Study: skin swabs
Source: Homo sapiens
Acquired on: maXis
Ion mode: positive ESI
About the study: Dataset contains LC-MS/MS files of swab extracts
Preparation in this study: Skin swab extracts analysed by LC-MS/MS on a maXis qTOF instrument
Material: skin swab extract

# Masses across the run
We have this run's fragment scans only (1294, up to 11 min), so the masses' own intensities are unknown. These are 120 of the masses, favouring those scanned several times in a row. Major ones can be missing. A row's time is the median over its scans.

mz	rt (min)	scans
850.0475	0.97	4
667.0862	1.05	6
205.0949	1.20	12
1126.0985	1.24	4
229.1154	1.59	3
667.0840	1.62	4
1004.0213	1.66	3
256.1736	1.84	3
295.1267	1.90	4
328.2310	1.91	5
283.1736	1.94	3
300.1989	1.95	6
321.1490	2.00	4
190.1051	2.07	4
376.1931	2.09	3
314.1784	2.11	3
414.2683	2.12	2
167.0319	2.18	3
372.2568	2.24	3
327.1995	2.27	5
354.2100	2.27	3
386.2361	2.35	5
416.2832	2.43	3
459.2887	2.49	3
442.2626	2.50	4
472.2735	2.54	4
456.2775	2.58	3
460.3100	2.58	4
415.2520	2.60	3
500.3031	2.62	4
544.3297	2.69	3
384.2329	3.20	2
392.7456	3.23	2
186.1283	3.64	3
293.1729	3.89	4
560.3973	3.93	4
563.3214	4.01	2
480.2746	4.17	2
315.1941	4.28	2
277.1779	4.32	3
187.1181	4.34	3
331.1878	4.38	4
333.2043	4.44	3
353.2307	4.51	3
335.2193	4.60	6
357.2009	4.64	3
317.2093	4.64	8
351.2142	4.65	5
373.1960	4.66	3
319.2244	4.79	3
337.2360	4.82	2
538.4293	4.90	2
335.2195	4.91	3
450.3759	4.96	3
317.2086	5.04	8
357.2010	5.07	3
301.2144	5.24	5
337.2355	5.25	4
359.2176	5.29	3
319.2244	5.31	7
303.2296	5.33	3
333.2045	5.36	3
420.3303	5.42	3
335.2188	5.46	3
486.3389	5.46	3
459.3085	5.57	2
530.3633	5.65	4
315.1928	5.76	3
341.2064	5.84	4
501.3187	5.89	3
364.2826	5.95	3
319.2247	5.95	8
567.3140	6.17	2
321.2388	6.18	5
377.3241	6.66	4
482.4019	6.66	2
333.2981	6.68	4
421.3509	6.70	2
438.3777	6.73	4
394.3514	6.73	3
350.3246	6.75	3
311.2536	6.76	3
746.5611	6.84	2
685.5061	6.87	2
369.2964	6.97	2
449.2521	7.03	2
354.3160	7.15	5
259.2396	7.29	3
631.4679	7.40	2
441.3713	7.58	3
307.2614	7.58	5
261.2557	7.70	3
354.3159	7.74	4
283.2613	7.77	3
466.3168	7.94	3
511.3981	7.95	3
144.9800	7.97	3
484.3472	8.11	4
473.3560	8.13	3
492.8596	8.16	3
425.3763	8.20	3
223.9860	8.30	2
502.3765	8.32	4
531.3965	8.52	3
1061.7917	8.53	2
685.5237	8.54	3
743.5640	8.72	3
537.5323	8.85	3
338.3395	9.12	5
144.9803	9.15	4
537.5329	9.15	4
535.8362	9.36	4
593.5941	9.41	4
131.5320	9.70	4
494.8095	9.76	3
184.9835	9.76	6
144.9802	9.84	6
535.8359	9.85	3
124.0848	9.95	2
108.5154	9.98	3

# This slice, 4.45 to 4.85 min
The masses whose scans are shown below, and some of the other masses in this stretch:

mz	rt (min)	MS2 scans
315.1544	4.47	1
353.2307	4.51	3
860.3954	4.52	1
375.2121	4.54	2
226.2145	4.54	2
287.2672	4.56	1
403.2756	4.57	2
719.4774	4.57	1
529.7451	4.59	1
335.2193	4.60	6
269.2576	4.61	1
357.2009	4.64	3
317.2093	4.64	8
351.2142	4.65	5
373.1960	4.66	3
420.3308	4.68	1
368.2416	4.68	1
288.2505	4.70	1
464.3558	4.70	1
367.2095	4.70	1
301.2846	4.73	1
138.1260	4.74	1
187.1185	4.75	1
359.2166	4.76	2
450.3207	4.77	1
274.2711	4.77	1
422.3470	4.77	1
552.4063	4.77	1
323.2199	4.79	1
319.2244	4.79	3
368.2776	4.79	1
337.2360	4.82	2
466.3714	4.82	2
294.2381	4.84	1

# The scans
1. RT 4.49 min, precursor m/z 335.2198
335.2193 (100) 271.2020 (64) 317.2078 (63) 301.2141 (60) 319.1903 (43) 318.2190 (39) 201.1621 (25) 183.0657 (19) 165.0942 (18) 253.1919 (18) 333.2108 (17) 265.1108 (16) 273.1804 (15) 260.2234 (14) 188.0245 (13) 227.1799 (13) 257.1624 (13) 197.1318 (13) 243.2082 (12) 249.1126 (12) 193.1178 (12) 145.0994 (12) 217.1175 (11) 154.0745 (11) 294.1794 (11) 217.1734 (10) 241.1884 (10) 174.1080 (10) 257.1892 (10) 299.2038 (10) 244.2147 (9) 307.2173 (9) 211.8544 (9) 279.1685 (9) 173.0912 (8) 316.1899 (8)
Mass differences fit H2O to 317.2078, CH2O2 + H2O to 271.2020. Fragment formulas: 319.1903 C19H27O4+, 317.2078 C20H29O3+, 201.1621 C15H21+, 183.0657 C9H11O4+. Tentative composition C20H31O4+.

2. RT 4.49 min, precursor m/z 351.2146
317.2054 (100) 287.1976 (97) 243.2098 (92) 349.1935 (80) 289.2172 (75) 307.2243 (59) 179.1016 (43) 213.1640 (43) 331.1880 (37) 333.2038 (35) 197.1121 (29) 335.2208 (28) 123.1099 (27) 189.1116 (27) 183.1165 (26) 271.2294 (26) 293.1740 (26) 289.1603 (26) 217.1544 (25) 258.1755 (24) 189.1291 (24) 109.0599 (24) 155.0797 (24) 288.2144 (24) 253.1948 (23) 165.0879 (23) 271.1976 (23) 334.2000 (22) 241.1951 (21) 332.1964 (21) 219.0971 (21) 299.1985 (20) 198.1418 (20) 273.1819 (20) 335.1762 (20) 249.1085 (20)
Mass differences fit H2O to 333.2038, CO2 to 307.2243, CH2O2 + H2O to 287.1976. Assigned product ions: 333.2038 C20H29O4+, 307.2243 C19H31O3+, 289.2172 C19H29O2+, 287.1976 C19H27O2+, 243.2098 C18H27+, 213.1640 C16H21+. Tentative composition C20H31O5+.

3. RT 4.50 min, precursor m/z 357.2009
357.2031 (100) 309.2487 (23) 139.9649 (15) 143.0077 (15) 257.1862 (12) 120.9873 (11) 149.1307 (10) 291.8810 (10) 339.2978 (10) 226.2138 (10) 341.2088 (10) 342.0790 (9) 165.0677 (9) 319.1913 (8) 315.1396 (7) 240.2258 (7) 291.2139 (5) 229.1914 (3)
Composition C20H30NaO4+; not identified further. This ion alone may not settle the call.

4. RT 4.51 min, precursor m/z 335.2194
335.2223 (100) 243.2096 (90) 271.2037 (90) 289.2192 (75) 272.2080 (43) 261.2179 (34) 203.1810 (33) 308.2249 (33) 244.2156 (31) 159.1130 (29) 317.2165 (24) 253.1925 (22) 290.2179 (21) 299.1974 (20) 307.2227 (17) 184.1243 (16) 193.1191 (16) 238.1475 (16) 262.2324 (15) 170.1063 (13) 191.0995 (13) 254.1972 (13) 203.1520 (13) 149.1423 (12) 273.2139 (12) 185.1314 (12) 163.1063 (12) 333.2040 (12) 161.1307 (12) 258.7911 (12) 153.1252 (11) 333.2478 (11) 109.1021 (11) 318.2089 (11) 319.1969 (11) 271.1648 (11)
Mass differences fit CO to 307.2227, 2 H2O to 299.1974, CH2O2 + H2O to 271.2037, C2H2O3 to 261.2179. Assigned ions: 289.2192 C19H29O2+, 271.2037 C19H27O+, 261.2179 C18H29O+, 253.1925 C19H25+, 243.2096 C18H27+, 203.1810 C15H23+. C20H31O4+; most likely C20H30O4 as [M+H]+. No structure assigned. Estimated probability 0.81.

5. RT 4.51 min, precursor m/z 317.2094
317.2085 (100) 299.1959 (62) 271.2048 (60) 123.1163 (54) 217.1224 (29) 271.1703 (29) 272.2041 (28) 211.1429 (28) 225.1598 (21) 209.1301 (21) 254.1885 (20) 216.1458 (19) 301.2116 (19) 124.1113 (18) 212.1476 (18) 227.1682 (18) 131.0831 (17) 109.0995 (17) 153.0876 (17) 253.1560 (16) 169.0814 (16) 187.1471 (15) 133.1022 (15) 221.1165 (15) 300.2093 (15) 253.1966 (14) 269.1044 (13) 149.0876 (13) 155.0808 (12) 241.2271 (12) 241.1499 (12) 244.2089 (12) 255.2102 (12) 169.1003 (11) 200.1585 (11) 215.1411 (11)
Mass differences fit CH2O2 to 271.2048. Assigned product ions: 271.2048 C19H27O+, 217.1224 C14H17O2+, 123.1163 C9H15+. Tentative composition C20H29O3+.

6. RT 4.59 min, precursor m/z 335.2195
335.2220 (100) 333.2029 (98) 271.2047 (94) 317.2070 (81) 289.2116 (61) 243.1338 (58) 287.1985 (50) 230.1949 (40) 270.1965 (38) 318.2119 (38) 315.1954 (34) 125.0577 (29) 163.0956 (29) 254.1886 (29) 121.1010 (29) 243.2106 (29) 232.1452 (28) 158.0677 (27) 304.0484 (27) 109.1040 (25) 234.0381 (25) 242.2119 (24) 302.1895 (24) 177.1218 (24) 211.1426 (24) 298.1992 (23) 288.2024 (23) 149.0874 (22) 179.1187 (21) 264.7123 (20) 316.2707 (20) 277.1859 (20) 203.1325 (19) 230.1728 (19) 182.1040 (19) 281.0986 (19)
Mass differences fit H2O to 317.2070, CH2O2 to 289.2116, CH2O2 + H2O to 271.2047. Assigned product ions: 317.2070 C20H29O3+, 271.2047 C19H27O+. Tentative composition C20H31O4+.

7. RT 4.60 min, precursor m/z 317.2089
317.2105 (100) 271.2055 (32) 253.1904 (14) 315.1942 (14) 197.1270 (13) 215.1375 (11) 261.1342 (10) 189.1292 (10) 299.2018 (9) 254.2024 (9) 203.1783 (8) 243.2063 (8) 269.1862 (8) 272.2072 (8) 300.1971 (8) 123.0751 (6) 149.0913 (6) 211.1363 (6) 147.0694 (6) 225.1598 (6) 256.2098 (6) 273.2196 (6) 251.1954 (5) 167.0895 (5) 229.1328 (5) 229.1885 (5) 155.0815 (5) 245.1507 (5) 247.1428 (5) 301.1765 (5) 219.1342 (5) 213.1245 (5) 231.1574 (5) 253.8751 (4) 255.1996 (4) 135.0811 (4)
Mass differences fit CO2 to 273.2196, CH2O2 to 271.2055, CH2O2 + H2O to 253.1904, C2H2O3 to 243.2063. Peaks explained: 299.2018 C20H27O2+, 273.2196 C19H29O+, 271.2055 C19H27O+, 245.1507 C16H21O2+, 203.1783 C15H23+, 189.1292 C13H17O+. Tentative composition C20H29O3+.

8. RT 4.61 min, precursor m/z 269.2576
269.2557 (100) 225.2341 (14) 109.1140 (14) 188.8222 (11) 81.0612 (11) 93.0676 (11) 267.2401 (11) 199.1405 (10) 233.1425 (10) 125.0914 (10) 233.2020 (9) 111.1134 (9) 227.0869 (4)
Tentative composition C16H33N2O+. A better scan would help confirm this.

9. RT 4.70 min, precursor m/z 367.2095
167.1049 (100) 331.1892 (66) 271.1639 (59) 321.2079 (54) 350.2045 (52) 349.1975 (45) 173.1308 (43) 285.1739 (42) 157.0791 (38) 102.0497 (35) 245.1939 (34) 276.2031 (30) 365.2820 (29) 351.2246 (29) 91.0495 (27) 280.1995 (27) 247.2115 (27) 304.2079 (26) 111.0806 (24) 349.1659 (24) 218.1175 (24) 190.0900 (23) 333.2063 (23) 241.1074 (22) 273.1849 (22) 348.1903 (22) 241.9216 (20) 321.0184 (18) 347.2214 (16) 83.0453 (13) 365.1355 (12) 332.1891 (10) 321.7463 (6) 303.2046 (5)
Mass differences fit H2O to 349.1975, 2 H2O to 331.1892.

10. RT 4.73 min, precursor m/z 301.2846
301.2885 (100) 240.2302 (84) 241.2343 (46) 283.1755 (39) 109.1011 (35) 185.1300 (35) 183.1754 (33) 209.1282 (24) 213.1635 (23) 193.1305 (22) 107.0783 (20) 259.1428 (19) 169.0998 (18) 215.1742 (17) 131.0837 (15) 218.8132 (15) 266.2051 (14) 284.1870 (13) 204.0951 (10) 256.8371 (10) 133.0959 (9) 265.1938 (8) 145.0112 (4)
Composition C17H37N2O2+; not identified further. A better scan would help confirm this.

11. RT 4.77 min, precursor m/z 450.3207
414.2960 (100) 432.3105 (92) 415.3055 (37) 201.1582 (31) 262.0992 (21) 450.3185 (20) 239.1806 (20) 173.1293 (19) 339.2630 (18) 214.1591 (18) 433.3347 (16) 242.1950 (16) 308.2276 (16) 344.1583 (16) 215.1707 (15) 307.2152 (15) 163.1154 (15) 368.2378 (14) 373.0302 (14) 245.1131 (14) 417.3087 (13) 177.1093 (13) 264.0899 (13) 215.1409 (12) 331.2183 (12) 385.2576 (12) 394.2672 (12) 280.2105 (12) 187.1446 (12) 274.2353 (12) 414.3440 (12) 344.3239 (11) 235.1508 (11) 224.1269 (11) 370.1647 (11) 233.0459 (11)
Mass differences fit H2O to 432.3105, 2 H2O to 414.2960. Assigned ions: 432.3105 C26H42NO4+, 414.2960 C26H40NO3+. Composition C26H44NO5+; not identified further. Estimated probability 0.97. Likely class: Steroids and steroid derivatives.
Ranked candidates for C26H43NO5 [M+H]+:
- glycodeoxycholic acid, CC(CCC(=O)NCC(=O)O)C1CCC2C3CCC4CC(O)CCC4(C)C3CC(O)C12C 25%
- Glycohyodeoxycholic acid, CC(CCC(=O)NCC(=O)O)C1CCC2C3CC(O)C4CC(O)CCC4(C)C3CCC12C 8%
- none of these 67%

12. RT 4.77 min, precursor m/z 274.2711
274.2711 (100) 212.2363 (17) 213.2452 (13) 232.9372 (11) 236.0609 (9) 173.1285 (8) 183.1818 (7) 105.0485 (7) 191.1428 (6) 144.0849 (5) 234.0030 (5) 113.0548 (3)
Tentative composition C16H36NO2+. A better scan would help confirm this.

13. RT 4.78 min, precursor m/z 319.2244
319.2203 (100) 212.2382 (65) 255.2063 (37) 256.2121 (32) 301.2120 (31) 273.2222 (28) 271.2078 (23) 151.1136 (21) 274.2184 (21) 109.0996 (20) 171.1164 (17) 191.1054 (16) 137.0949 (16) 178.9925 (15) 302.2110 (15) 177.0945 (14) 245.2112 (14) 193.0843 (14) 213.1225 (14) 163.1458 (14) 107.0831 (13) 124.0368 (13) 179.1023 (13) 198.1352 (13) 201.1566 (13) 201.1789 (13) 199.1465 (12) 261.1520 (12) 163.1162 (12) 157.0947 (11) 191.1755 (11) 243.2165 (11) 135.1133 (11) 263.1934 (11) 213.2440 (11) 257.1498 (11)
Mass differences fit H2O to 301.2120, CH2O2 + H2O to 255.2063. Candidate ion formulas, none certain: C15H31N2O5+, score 0.25.

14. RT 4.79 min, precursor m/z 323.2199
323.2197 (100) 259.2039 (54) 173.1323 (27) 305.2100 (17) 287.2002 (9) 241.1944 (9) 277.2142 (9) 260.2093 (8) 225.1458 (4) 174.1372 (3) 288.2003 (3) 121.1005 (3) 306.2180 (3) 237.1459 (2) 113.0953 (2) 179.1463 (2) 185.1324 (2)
Mass differences fit H2O to 305.2100, 2 H2O to 287.2002, CH2O2 to 277.2142, CH2O2 + H2O to 259.2039. Assigned product ions: 305.2100 C19H29O3+, 287.2002 C19H27O2+, 259.2039 C18H27O+, 173.1323 C13H17+. C19H31O4+; most likely C19H30O4 as [M+H]+. No structure assigned. Estimated probability 0.76.

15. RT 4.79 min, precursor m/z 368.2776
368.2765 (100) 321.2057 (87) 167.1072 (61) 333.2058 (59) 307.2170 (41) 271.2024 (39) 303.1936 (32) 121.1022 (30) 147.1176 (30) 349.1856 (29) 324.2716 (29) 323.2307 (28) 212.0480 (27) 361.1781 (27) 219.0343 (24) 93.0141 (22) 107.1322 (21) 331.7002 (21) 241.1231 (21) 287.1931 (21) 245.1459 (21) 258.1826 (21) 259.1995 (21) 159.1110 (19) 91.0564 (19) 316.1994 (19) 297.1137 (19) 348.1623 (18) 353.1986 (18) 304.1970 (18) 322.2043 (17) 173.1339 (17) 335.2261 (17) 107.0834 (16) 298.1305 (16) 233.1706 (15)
Tentative composition C21H38NO4+. A better scan would help confirm this. Some main peaks are unassigned, so the spectrum may be mixed.

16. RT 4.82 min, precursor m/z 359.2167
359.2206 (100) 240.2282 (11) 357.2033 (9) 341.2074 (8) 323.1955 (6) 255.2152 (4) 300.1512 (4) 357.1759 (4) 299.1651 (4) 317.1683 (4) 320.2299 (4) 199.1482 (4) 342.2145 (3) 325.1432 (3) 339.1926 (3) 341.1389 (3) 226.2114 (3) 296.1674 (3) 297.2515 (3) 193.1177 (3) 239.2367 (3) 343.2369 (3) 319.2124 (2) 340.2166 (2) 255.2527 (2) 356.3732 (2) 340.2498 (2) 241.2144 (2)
Mass differences fit H2O to 341.2074, 2 H2O to 323.1955, C3H6 to 317.1683. Composition C20H32NaO4+; not identified further. This ion alone may not settle the call.

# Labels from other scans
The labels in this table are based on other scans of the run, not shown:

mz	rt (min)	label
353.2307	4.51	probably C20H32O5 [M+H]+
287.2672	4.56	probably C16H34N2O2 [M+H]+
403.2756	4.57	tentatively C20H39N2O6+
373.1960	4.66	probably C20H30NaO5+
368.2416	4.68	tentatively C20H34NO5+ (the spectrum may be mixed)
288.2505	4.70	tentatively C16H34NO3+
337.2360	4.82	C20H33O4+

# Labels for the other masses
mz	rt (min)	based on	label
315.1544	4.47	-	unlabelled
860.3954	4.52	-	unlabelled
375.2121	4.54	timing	probably [M+Na]+ of the molecule that gives 353.2307 (C20H32O5)
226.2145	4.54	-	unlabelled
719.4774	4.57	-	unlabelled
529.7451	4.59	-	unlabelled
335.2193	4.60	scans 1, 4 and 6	probably C20H30O4 [M+H]+
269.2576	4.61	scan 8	tentatively C16H33N2O+
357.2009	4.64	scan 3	probably C20H30NaO4+
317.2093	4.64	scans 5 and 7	tentatively C20H29O3+
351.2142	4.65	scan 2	tentatively C20H31O5+
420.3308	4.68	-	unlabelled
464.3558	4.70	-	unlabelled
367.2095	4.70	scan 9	unlabelled
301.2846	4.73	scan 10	probably C17H37N2O2+
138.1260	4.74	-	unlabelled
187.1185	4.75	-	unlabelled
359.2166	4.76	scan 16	probably C20H32NaO4+
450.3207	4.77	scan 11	C26H44NO5+
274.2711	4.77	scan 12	tentatively C16H36NO2+
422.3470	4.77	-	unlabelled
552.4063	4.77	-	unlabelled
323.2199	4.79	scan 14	probably C19H30O4 [M+H]+
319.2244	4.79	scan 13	unlabelled
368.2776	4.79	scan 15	tentatively C21H38NO4+ (the spectrum may be mixed)
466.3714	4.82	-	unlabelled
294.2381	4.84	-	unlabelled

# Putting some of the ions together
- At 4.51 min, 2 masses probably come from one molecule, C20H32O5: 353.2307 [M+H]+ and 375.2121 [M+Na]+.